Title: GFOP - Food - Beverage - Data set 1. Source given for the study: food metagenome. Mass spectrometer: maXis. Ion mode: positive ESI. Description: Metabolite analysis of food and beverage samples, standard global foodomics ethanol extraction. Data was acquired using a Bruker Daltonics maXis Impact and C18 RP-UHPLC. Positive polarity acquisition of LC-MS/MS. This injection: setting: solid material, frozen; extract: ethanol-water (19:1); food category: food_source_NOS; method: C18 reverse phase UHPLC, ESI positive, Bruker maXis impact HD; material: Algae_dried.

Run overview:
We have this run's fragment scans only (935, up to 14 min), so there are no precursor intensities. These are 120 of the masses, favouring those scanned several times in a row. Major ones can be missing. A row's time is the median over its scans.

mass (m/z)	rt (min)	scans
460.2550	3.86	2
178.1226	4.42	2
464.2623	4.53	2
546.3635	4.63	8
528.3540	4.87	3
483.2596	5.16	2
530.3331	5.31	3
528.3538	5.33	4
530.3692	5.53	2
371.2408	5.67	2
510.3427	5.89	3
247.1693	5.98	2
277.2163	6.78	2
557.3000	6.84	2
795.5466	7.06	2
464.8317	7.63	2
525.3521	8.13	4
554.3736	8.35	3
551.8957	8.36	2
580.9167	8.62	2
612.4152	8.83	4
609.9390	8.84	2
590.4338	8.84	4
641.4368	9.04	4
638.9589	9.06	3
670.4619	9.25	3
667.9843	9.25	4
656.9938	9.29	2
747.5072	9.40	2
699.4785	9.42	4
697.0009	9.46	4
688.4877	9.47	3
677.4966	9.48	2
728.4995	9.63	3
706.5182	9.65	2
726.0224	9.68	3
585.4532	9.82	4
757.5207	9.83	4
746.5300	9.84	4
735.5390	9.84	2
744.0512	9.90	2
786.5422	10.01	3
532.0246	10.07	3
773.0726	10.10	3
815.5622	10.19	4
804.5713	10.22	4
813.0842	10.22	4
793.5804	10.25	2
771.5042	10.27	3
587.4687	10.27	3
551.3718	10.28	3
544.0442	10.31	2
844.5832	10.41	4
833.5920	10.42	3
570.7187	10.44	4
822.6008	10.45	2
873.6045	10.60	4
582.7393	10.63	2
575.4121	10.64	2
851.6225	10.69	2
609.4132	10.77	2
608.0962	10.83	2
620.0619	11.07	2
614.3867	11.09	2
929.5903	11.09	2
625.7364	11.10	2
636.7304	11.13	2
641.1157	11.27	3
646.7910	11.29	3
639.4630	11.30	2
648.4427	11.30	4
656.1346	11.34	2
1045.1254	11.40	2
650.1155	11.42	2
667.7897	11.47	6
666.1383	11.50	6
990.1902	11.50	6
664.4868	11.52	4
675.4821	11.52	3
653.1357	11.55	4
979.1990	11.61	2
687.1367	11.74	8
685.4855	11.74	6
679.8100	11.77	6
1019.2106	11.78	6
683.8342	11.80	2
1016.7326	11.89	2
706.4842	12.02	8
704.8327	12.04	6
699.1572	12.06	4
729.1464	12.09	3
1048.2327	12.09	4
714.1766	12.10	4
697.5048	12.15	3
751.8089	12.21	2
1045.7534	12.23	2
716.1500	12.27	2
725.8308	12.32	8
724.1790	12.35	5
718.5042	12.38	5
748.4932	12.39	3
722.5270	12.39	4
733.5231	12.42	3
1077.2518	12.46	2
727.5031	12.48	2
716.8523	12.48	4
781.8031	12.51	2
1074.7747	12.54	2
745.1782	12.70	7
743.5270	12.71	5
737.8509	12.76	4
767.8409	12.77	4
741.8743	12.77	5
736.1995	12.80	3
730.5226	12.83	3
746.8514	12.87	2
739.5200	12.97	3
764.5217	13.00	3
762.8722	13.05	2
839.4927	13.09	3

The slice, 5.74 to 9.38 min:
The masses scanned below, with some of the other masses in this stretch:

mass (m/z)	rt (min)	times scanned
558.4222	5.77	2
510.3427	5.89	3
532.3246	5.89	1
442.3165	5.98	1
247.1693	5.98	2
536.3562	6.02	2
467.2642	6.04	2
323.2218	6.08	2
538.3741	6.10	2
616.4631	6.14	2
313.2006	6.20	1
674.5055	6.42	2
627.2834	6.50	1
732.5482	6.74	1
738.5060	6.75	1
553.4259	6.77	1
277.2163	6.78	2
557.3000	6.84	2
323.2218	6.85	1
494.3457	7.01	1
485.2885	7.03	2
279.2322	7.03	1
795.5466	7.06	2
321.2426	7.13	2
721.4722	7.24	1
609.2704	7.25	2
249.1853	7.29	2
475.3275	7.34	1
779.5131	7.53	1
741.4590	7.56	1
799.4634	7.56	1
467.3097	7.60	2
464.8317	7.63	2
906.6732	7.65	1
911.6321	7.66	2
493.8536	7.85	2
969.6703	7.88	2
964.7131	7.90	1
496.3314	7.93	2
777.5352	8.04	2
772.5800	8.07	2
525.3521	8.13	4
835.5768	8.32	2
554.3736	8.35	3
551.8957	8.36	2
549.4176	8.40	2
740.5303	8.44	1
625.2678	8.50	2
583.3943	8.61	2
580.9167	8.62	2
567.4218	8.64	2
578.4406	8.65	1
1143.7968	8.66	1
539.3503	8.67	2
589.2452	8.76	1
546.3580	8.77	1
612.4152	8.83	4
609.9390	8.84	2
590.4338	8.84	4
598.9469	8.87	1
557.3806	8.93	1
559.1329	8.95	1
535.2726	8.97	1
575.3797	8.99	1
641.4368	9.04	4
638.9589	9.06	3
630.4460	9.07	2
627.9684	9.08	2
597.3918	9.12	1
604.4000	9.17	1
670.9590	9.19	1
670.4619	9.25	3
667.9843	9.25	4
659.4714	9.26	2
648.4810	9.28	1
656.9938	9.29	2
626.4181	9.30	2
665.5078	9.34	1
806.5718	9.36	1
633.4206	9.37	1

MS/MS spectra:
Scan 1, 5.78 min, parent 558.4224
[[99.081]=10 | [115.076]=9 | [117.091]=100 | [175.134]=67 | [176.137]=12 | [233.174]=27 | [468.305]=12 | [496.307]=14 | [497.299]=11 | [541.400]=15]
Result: Tentatively PPG (9), CC(O)COC(C)COC(C)COC(C)COC(C)COC(C)COC(C)COC(C)COC(C)CO (C27H56O10, [M+NH4]+). Likely class: Organooxygen compounds.
Candidates for C27H56O10 [M+NH4]+, with the chance of each:
  PPG (9), CC(O)COC(C)COC(C)COC(C)COC(C)COC(C)COC(C)COC(C)COC(C)CO (0.65)
  something else (0.35)

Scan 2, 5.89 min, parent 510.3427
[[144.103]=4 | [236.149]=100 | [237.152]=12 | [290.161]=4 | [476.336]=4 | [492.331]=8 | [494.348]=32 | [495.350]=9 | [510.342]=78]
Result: Ion formula probably C28H48NO7+.

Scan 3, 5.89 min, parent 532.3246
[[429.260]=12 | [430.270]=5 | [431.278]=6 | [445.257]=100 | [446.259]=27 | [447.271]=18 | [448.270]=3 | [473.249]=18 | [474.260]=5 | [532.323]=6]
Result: Ion C28H47NNaO7+, likely [M+Na]+ of C28H47NO7; structure open.

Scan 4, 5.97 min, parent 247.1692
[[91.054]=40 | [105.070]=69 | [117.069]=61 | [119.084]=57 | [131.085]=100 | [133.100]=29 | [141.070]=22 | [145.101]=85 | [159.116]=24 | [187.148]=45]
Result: Ion formula C16H23O2+; adduct and structure open. A better scan would help confirm this.

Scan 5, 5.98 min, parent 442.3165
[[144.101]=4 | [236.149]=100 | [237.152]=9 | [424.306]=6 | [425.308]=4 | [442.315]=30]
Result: Lipid: LDGTS 14:2 (C24H43NO6, [M+H]+).

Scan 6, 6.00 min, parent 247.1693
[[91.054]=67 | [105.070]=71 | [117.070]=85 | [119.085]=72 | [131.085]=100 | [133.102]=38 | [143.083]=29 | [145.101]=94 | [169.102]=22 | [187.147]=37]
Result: Ion formula C16H23O2+; adduct and structure open.

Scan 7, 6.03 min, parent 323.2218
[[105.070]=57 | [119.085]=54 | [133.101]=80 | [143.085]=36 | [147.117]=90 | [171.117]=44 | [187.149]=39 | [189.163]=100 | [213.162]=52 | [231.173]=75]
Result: Ion formula C19H31O4+; adduct and structure open.

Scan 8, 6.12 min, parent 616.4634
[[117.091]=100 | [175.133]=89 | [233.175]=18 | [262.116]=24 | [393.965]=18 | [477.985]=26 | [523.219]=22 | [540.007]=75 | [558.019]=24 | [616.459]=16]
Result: Tentatively PPG (10), CC(O)COC(C)COC(C)COC(C)COC(C)COC(C)COC(C)COC(C)COC(C)COC(C)CO (C30H62O11, [M+NH4]+). Some main peaks are unassigned, so the spectrum may be mixed.

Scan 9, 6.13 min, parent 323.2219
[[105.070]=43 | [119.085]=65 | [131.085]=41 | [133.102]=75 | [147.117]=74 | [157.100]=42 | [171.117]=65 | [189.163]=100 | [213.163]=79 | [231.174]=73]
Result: Ion formula C19H31O4+; adduct and structure open.

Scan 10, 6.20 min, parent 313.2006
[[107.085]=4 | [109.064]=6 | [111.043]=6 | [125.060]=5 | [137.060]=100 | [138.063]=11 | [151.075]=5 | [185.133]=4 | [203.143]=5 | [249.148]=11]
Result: Ion C17H29O5+, likely [M+H]+ of C17H28O5; structure open.
Candidates for C17H28O5 [M+H]+, with the chance of each:
  methyl 9-(2-methoxy-3,4-dimethyl-5-oxofuran-2-yl)nonanoate, COC(=O)CCCCCCCCC1(OC)OC(=O)C(C)=C1C (0.27)
  something else (0.73)

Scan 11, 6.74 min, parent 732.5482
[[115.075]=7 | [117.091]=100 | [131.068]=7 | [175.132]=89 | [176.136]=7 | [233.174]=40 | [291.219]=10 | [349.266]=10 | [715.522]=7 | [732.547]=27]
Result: [M+NH4]+ of C36H74O13, probably PPG (12), CC(O)COC(C)COC(C)COC(C)COC(C)COC(C)COC(C)COC(C)COC(C)COC(C)COC(C)COC(C)CO. Likely class: Organooxygen compounds.
Candidates for C36H74O13 [M+NH4]+, with the chance of each:
  PPG (12), CC(O)COC(C)COC(C)COC(C)COC(C)COC(C)COC(C)COC(C)COC(C)COC(C)COC(C)COC(C)CO (0.87)
  something else (0.13)

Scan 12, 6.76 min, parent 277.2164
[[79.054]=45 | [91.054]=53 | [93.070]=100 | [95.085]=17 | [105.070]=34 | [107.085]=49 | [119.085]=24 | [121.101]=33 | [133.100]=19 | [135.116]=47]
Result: Ion formula C18H29O2+; adduct and structure open. Likely class: Fatty Acyls.

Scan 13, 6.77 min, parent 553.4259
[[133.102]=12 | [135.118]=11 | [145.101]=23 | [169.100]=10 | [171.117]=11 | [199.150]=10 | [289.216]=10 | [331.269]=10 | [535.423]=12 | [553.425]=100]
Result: Ion formula probably C36H57O4+.

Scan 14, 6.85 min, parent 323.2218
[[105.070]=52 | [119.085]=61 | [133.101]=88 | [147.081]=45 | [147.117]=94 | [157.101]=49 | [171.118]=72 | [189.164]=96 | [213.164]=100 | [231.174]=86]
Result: Ion formula C19H31O4+; adduct and structure open.

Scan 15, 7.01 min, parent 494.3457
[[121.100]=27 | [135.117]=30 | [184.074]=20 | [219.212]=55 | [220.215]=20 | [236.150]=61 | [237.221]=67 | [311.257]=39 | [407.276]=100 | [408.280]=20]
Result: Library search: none. No formula scored well. Small ions: 135.117 C10H15+.

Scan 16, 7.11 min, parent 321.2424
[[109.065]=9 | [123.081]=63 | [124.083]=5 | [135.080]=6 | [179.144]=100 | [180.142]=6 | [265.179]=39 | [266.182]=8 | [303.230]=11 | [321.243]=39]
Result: Ion formula C20H33O3+; adduct and structure open.

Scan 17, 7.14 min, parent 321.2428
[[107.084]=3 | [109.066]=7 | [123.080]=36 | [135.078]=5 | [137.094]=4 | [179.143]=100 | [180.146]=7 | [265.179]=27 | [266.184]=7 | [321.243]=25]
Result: Ion formula C20H33O3+; adduct and structure open.

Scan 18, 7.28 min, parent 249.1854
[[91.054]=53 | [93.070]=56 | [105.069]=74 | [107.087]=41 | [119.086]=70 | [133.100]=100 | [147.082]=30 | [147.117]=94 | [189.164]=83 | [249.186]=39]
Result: Ion formula C16H25O2+; adduct and structure open.

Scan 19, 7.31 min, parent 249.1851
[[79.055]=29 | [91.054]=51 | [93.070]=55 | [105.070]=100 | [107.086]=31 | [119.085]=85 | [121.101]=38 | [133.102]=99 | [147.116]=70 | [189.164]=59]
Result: Ion formula C16H25O2+; adduct and structure open.

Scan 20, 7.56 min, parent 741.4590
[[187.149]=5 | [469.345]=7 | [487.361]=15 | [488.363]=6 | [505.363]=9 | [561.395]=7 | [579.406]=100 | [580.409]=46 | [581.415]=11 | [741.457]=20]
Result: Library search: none. No formula scored well. Mass differences fit C6H10O5 to 579.406.

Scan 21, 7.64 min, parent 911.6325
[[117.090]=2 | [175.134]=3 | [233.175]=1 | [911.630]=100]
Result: Ion formula C45H92NaO16+; adduct and structure open. Likely class: Organooxygen compounds. This ion alone may not settle the call.

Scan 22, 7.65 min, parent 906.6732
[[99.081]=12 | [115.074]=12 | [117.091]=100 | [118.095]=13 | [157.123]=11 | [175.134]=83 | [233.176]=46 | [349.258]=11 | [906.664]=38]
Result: Ion formula C45H96NO16+; adduct and structure open. Likely class: Organooxygen compounds.

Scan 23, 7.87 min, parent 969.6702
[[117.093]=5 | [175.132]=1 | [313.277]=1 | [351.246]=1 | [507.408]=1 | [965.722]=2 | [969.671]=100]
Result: Ion formula C48H98NaO17+; adduct and structure open. This ion alone may not settle the call.

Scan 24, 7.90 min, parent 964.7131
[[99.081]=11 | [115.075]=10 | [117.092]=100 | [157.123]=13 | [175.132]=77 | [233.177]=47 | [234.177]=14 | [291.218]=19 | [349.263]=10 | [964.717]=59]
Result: Ion formula C48H102NO17+; adduct and structure open. Likely class: Organooxygen compounds.

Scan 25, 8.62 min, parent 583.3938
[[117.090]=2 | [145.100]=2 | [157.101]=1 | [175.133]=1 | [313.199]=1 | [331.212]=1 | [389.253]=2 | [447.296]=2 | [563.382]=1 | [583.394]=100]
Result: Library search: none. No formula scored well. Small ions: 157.101 C12H13+, 145.100 C11H13+.

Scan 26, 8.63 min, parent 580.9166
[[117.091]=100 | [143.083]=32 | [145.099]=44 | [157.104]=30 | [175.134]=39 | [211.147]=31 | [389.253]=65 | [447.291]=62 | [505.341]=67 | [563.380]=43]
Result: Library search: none. No formula scored well.

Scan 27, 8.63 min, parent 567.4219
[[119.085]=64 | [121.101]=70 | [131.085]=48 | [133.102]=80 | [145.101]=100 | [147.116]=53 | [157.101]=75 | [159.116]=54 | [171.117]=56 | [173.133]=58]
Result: Ion formula C40H55O2+; adduct and structure open.

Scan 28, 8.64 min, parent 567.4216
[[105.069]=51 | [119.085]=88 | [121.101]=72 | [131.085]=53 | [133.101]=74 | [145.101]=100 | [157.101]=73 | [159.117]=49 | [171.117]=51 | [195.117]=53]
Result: Ion formula C40H55O2+; adduct and structure open.

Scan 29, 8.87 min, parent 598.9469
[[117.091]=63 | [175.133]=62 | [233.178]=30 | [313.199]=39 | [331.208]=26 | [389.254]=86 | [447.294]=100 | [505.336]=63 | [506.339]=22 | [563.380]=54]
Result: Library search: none. No formula scored well. Small ions: 117.091 C6H13O2+.

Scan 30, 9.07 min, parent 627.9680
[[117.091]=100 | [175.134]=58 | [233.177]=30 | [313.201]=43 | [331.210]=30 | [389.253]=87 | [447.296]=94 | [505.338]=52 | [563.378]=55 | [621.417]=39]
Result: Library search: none. No formula scored well.

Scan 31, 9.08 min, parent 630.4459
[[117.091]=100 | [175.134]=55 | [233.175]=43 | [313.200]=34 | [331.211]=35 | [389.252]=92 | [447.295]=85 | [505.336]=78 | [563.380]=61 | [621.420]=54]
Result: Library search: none. No formula scored well.

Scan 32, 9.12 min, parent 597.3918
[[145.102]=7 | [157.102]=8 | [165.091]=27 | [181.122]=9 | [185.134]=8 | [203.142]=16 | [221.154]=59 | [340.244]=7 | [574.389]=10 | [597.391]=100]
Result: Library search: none. No formula scored well. Small ions: 157.102 C12H13+, 145.102 C11H13+.

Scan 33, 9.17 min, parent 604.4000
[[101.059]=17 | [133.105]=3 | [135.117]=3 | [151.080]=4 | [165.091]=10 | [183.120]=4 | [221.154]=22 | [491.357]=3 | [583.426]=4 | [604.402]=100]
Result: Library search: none. No formula scored well. Small ions: 135.117 C10H15+.

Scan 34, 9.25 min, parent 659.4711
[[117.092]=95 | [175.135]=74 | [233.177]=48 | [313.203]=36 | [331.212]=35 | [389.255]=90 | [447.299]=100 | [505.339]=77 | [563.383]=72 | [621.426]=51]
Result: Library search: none. No formula scored well.

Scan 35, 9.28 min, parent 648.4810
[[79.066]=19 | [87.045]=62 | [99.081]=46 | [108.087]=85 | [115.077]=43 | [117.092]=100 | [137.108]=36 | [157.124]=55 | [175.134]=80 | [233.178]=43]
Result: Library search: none. No formula scored well. Small ions: 137.108 C8H13N2+, 99.081 C6H11O+.

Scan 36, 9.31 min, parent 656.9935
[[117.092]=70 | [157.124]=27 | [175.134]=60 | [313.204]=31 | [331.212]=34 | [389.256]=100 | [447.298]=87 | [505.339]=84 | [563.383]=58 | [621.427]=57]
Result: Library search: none. No formula scored well. Small ions: 117.092 C6H13O2+.

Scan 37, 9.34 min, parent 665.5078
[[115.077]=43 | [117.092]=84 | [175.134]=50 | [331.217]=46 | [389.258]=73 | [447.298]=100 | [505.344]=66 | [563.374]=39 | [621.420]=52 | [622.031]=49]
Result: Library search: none. No formula scored well. Small ions: 117.092 C6H13O2+.

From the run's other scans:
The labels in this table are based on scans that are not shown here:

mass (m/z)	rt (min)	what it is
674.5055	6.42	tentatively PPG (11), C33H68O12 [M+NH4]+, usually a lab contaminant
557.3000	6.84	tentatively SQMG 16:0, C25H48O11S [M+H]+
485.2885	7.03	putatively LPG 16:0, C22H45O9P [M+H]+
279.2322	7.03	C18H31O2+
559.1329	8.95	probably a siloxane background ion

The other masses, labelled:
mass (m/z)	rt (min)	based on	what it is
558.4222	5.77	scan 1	tentatively PPG (9), C27H56O10 [M+NH4]+, usually a lab contaminant
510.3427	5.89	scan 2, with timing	probably [M+H]+ of the molecule that gives 532.3246 (C28H47NO7)
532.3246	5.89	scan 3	probably C28H47NO7 [M+Na]+
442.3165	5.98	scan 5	LDGTS 14:2, C24H43NO6 [M+H]+
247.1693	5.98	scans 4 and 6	probably C16H23O2+
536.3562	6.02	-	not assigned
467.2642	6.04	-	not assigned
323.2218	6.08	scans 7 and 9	C19H31O4+
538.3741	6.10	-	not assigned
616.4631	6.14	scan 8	tentatively PPG (10), C30H62O11 [M+NH4]+ (the spectrum may be mixed), usually a lab contaminant
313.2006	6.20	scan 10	probably C17H28O5 [M+H]+
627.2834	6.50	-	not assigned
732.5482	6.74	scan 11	likely PPG (12), C36H74O13 [M+NH4]+, usually a lab contaminant
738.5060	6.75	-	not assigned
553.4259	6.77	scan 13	tentatively C36H57O4+
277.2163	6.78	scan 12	C18H29O2+
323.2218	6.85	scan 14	C19H31O4+
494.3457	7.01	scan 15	not assigned
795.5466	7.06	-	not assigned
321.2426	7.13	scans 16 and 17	C20H33O3+
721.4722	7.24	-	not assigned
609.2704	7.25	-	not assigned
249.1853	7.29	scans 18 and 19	C16H25O2+
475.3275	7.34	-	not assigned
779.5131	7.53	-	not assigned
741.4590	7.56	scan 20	not assigned
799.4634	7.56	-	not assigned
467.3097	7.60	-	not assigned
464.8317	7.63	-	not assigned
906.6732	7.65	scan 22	C45H96NO16+
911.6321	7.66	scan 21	probably C45H92NaO16+
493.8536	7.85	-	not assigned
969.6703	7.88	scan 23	probably C48H98NaO17+
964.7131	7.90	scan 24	C48H102NO17+
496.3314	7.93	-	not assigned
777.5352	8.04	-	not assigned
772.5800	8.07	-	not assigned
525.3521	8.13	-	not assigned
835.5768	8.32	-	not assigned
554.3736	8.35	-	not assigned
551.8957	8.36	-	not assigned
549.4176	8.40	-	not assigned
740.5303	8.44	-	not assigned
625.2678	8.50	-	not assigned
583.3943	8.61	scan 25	not assigned
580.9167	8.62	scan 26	not assigned
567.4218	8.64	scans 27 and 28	C40H55O2+
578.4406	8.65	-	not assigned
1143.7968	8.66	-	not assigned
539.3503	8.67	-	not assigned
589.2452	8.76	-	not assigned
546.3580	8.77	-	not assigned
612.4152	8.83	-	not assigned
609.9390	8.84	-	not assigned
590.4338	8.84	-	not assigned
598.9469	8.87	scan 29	not assigned
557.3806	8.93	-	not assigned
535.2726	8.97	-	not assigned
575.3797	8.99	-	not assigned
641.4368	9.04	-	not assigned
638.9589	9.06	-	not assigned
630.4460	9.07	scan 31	not assigned
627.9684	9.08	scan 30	not assigned
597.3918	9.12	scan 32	not assigned
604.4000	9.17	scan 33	not assigned
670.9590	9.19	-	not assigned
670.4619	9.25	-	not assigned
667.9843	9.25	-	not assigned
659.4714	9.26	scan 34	not assigned
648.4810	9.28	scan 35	not assigned
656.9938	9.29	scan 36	not assigned
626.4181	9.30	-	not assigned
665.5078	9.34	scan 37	not assigned
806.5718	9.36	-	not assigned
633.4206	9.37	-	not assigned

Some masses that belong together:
- At 5.89 min, 2 masses probably come from one molecule, C28H47NO7: 532.3246 [M+Na]+ and 510.3427 [M+H]+.